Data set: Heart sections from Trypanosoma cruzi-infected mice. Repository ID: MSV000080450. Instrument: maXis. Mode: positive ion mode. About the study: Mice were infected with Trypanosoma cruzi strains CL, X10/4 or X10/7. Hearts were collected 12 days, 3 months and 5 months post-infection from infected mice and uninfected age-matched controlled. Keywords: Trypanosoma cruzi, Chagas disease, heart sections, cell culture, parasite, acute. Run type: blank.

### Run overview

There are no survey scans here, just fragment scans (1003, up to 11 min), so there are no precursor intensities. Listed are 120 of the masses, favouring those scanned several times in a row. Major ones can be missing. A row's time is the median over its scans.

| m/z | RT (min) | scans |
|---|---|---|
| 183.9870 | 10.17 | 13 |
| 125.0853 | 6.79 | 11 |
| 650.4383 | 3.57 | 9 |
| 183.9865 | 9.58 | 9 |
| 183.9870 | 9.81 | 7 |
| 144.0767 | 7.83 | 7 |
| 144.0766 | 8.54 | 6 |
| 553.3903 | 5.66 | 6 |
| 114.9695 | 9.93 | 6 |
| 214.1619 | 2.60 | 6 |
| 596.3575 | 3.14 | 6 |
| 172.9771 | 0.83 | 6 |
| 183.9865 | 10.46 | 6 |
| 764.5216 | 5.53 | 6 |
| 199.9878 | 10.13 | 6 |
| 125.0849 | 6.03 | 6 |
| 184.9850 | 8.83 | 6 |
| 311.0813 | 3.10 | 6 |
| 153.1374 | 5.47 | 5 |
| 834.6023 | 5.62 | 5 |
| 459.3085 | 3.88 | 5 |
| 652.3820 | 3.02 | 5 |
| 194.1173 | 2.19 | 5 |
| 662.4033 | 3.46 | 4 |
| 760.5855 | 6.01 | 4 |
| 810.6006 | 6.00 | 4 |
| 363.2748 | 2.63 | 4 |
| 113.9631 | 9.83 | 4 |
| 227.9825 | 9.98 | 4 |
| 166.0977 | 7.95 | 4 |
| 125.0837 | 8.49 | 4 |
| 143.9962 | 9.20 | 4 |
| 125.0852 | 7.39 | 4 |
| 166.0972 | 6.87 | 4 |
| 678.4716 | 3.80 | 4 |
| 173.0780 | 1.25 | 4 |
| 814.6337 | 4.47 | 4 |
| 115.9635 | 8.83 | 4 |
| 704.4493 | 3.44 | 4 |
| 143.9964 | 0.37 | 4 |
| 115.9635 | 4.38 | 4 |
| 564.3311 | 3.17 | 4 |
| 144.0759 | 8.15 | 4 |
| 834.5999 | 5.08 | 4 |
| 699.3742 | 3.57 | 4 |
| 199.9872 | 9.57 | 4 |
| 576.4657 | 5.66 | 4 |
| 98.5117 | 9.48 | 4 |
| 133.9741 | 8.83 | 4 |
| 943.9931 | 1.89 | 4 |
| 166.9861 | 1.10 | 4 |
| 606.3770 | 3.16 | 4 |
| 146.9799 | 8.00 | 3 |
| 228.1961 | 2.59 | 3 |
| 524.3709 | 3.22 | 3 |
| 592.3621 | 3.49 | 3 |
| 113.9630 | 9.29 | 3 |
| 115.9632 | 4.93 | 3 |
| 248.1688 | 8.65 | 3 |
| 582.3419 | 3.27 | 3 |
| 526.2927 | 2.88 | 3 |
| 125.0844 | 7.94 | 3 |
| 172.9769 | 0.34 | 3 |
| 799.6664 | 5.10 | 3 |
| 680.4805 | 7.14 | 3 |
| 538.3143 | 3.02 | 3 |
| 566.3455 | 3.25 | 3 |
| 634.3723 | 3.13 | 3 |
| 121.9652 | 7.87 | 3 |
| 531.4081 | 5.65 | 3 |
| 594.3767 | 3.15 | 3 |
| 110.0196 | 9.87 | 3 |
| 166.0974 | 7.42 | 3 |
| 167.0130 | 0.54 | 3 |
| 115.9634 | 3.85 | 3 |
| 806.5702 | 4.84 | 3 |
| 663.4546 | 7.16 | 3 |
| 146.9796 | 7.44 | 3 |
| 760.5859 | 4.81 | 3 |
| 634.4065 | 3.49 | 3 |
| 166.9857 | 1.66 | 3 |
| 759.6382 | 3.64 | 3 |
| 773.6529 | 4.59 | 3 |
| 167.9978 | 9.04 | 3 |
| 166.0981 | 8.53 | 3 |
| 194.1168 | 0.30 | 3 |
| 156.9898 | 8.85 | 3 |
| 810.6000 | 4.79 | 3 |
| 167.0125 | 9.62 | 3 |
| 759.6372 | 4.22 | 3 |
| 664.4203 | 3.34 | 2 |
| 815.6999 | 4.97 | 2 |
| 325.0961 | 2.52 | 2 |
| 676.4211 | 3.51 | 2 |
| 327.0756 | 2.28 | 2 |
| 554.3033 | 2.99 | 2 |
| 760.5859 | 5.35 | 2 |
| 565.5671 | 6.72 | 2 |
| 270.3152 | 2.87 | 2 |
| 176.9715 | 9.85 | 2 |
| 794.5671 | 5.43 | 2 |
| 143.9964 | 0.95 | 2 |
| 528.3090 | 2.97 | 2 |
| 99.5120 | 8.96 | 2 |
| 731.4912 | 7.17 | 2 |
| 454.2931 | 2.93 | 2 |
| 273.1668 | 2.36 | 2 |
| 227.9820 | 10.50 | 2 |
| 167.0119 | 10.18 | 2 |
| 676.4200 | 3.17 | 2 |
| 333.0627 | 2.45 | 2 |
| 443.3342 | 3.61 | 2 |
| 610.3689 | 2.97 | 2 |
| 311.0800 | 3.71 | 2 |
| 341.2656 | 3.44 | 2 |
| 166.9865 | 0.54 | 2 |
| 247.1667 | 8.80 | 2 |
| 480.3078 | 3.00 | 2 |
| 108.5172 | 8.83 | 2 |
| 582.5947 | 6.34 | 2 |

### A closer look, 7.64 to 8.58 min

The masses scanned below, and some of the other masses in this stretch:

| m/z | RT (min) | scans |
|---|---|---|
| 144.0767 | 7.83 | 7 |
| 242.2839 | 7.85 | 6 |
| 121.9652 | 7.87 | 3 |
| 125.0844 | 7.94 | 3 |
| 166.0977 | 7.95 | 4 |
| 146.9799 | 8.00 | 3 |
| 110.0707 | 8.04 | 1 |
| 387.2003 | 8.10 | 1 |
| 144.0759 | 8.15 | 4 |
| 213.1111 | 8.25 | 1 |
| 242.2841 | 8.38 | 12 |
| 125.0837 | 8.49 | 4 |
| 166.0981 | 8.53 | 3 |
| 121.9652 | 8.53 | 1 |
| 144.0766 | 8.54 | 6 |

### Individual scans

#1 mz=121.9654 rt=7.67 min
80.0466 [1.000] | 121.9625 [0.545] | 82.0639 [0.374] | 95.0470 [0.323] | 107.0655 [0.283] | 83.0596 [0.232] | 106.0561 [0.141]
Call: Reads as inorganic or metal-containing ion. A better scan would help confirm this.

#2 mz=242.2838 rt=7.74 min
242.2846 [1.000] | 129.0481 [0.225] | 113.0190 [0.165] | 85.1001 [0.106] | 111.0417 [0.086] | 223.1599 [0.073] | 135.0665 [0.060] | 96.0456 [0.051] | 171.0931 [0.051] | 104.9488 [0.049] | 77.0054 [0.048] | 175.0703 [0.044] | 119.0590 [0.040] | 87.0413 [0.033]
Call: Composition C16H36N+; not identified further.

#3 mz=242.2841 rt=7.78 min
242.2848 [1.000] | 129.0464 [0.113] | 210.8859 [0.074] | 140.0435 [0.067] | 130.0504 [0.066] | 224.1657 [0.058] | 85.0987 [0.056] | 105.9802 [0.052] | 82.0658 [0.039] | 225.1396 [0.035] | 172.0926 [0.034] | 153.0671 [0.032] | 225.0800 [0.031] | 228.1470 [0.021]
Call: Best ion formula, uncertain: C16H36N+.

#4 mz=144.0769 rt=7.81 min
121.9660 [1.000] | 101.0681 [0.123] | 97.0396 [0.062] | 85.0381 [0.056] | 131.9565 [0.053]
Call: Small ions: 97.0396 C4H5N2O+, 85.0381 C3H5N2O+.

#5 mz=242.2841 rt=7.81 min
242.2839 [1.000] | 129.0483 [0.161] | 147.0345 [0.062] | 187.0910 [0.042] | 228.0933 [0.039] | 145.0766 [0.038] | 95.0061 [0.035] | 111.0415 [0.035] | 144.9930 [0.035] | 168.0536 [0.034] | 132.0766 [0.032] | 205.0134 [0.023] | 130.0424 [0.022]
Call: Composition C16H36N+; not identified further.

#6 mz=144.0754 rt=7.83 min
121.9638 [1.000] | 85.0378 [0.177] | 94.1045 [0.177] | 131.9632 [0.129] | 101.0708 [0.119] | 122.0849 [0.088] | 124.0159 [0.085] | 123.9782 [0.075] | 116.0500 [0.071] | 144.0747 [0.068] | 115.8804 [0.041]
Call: Small ions: 101.0708 C4H9N2O+.

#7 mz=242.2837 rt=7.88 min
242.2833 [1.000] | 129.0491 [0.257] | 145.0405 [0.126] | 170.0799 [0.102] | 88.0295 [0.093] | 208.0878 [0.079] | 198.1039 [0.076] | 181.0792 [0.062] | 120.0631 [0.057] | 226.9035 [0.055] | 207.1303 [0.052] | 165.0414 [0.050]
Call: Best ion formula, uncertain: C16H36N+.

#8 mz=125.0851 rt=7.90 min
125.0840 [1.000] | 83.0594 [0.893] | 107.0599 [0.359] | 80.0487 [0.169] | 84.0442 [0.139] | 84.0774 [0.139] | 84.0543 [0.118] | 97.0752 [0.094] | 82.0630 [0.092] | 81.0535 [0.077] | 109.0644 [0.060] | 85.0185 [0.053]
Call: Small ions: 84.0442 C4H6NO+. Often a marker: 84.0442 (glutamate or glutamine fragment); isomers are possible.

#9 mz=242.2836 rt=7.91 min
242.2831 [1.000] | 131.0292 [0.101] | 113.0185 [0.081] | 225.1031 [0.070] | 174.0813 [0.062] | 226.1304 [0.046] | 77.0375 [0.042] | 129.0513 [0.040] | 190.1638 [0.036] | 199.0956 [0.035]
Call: Best ion formula, uncertain: C16H36N+.

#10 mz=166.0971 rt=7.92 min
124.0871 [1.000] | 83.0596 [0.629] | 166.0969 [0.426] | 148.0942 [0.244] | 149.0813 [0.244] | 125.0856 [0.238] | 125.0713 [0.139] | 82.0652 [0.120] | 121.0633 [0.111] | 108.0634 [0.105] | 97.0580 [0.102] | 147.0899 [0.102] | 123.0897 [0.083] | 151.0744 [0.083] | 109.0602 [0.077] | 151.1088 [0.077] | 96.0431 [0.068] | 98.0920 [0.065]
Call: Likely formula C8H11N3O ([M+H]+, ion C8H12N3O+).
Annotated peaks:
  82.0652 C5H8N+
  83.0596 C4H7N2+
  96.0431 C5H6NO+
  124.0871 C6H10N3+
  125.0713 C6H9N2O+
  166.0969 C8H12N3O+ (precursor)

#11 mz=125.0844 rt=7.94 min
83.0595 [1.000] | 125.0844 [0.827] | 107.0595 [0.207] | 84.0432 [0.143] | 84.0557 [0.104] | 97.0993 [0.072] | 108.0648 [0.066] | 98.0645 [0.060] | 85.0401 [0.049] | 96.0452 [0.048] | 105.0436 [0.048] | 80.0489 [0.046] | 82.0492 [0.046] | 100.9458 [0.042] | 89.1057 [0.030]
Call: No confident match or formula.

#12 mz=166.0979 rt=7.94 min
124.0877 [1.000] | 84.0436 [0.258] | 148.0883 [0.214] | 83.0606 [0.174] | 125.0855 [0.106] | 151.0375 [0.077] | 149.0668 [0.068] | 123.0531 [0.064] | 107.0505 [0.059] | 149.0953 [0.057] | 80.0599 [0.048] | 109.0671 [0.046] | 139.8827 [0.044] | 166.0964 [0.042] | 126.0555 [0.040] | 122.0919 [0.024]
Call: Best ion formula, uncertain: C8H12N3O+. A better scan would help confirm this.

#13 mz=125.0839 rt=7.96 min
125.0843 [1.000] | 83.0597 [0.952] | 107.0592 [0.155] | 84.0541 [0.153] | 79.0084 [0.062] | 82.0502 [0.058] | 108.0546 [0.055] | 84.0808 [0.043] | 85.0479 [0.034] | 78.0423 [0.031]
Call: No annotation.

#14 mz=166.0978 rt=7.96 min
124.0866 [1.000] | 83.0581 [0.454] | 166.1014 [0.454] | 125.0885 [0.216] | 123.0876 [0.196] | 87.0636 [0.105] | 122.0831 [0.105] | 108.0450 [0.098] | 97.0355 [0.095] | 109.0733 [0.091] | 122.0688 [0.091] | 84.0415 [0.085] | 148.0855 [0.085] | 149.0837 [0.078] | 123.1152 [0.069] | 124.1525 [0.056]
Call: Likely formula C8H11N3O ([M+H]+, ion C8H12N3O+). A better scan would help confirm this.
Annotated peaks:
  122.0831 C7H10N2+•
  124.0866 C6H10N3+
  148.0855 C8H10N3+

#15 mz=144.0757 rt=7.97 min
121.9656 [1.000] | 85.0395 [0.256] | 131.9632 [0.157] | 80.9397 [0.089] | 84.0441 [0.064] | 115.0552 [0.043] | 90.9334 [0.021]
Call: Small ions: 85.0395 C3H5N2O+, 84.0441 C4H6NO+.

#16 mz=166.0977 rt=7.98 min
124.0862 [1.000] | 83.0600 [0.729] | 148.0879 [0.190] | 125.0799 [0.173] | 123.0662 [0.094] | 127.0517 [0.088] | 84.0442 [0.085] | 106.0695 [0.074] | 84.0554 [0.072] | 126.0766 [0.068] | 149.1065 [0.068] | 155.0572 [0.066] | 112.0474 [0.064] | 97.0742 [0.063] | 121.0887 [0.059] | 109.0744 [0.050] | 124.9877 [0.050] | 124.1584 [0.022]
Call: Likely formula C8H11N3O ([M+H]+, ion C8H12N3O+). A better scan would help confirm this.
Annotated peaks:
  83.0600 C4H7N2+
  84.0442 C4H6NO+
  84.0554 C3H6N3+
  109.0744 C6H9N2+
  124.0862 C6H10N3+

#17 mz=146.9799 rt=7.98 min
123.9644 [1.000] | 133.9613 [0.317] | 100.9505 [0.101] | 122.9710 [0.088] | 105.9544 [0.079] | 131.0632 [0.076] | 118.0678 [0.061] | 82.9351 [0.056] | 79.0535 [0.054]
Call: Reads as inorganic or metal-containing ion.

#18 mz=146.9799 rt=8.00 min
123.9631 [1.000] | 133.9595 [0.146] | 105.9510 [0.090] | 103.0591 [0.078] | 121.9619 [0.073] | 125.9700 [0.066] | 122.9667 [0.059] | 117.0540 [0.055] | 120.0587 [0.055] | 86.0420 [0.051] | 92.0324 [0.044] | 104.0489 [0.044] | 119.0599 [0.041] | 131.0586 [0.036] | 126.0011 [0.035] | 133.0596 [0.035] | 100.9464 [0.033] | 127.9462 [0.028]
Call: Reads as inorganic or metal-containing ion.

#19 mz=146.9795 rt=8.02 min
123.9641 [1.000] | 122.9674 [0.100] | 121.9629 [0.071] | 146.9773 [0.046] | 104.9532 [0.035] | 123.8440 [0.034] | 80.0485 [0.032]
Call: Reads as inorganic or metal-containing ion.

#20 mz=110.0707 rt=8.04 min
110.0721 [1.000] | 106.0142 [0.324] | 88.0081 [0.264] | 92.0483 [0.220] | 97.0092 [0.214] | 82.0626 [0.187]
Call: Best ion formula, uncertain: C5H8N3+. A better scan would help confirm this.

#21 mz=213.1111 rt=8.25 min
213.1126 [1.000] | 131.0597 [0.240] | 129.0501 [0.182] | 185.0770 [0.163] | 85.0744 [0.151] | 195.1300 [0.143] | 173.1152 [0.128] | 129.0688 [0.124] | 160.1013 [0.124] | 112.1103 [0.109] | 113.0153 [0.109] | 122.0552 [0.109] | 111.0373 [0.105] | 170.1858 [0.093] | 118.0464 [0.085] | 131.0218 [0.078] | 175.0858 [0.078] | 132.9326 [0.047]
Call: Small ions: 131.0597 C8H7N2+, 85.0744 C4H9N2+.

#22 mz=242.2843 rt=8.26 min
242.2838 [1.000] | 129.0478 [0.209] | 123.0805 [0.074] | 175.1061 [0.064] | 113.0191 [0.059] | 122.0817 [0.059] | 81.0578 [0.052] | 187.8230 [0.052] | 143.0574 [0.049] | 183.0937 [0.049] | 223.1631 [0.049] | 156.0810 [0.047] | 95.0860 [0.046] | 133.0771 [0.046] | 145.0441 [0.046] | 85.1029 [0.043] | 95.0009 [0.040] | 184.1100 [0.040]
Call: Best ion formula, uncertain: C16H36N+.

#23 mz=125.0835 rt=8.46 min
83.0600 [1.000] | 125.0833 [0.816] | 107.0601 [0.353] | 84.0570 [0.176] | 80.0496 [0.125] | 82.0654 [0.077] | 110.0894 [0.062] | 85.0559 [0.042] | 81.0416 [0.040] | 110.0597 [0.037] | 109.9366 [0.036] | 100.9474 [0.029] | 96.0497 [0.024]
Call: Small ions: 83.0600 C4H7N2+, 82.0654 C5H8N+, 80.0496 C5H6N+.

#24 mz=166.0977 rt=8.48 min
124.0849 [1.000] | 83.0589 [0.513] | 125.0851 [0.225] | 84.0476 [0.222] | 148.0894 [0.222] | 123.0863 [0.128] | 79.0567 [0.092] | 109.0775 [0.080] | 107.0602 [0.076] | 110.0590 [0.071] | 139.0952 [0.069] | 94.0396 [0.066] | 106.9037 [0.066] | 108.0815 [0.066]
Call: Composition C8H12N3O+; not identified further. A better scan would help confirm this. Some main peaks are unassigned, so the spectrum may be mixed.

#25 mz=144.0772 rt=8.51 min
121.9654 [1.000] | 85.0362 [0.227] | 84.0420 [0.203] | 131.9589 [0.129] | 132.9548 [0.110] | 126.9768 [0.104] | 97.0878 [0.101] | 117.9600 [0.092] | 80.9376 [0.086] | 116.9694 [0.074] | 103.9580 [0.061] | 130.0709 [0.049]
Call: Best ion formula, uncertain: C5H10N3O2+. A better scan would help confirm this. Some main peaks are unassigned, so the spectrum may be mixed.

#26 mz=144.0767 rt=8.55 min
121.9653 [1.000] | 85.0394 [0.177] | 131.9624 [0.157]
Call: Best ion formula, uncertain: C5H10N3O2+. A better scan would help confirm this. Some main peaks are unassigned, so the spectrum may be mixed.

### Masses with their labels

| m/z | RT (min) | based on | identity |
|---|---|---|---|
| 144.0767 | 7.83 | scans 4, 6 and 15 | no label |
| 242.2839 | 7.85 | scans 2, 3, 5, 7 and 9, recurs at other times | probably C16H36N+ (perhaps background, or a peak's tail) |
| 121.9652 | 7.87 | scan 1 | probably an inorganic or metal-containing ion |
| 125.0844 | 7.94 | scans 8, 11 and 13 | no label |
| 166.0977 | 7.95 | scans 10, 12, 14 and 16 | probably C8H11N3O [M+H]+ |
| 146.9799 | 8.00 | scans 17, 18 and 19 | probably an inorganic or metal-containing ion |
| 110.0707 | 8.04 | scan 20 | tentatively C5H8N3+ |
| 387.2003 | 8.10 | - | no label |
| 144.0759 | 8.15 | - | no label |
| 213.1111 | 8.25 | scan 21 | no label |
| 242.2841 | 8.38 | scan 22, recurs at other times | tentatively C16H36N+ (perhaps background, or a peak's tail) |
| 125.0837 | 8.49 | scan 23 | no label |
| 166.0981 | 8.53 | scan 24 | probably C8H12N3O+ (the spectrum may be mixed) |
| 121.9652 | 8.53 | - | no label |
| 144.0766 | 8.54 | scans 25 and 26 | tentatively C5H10N3O2+ (the spectrum may be mixed) |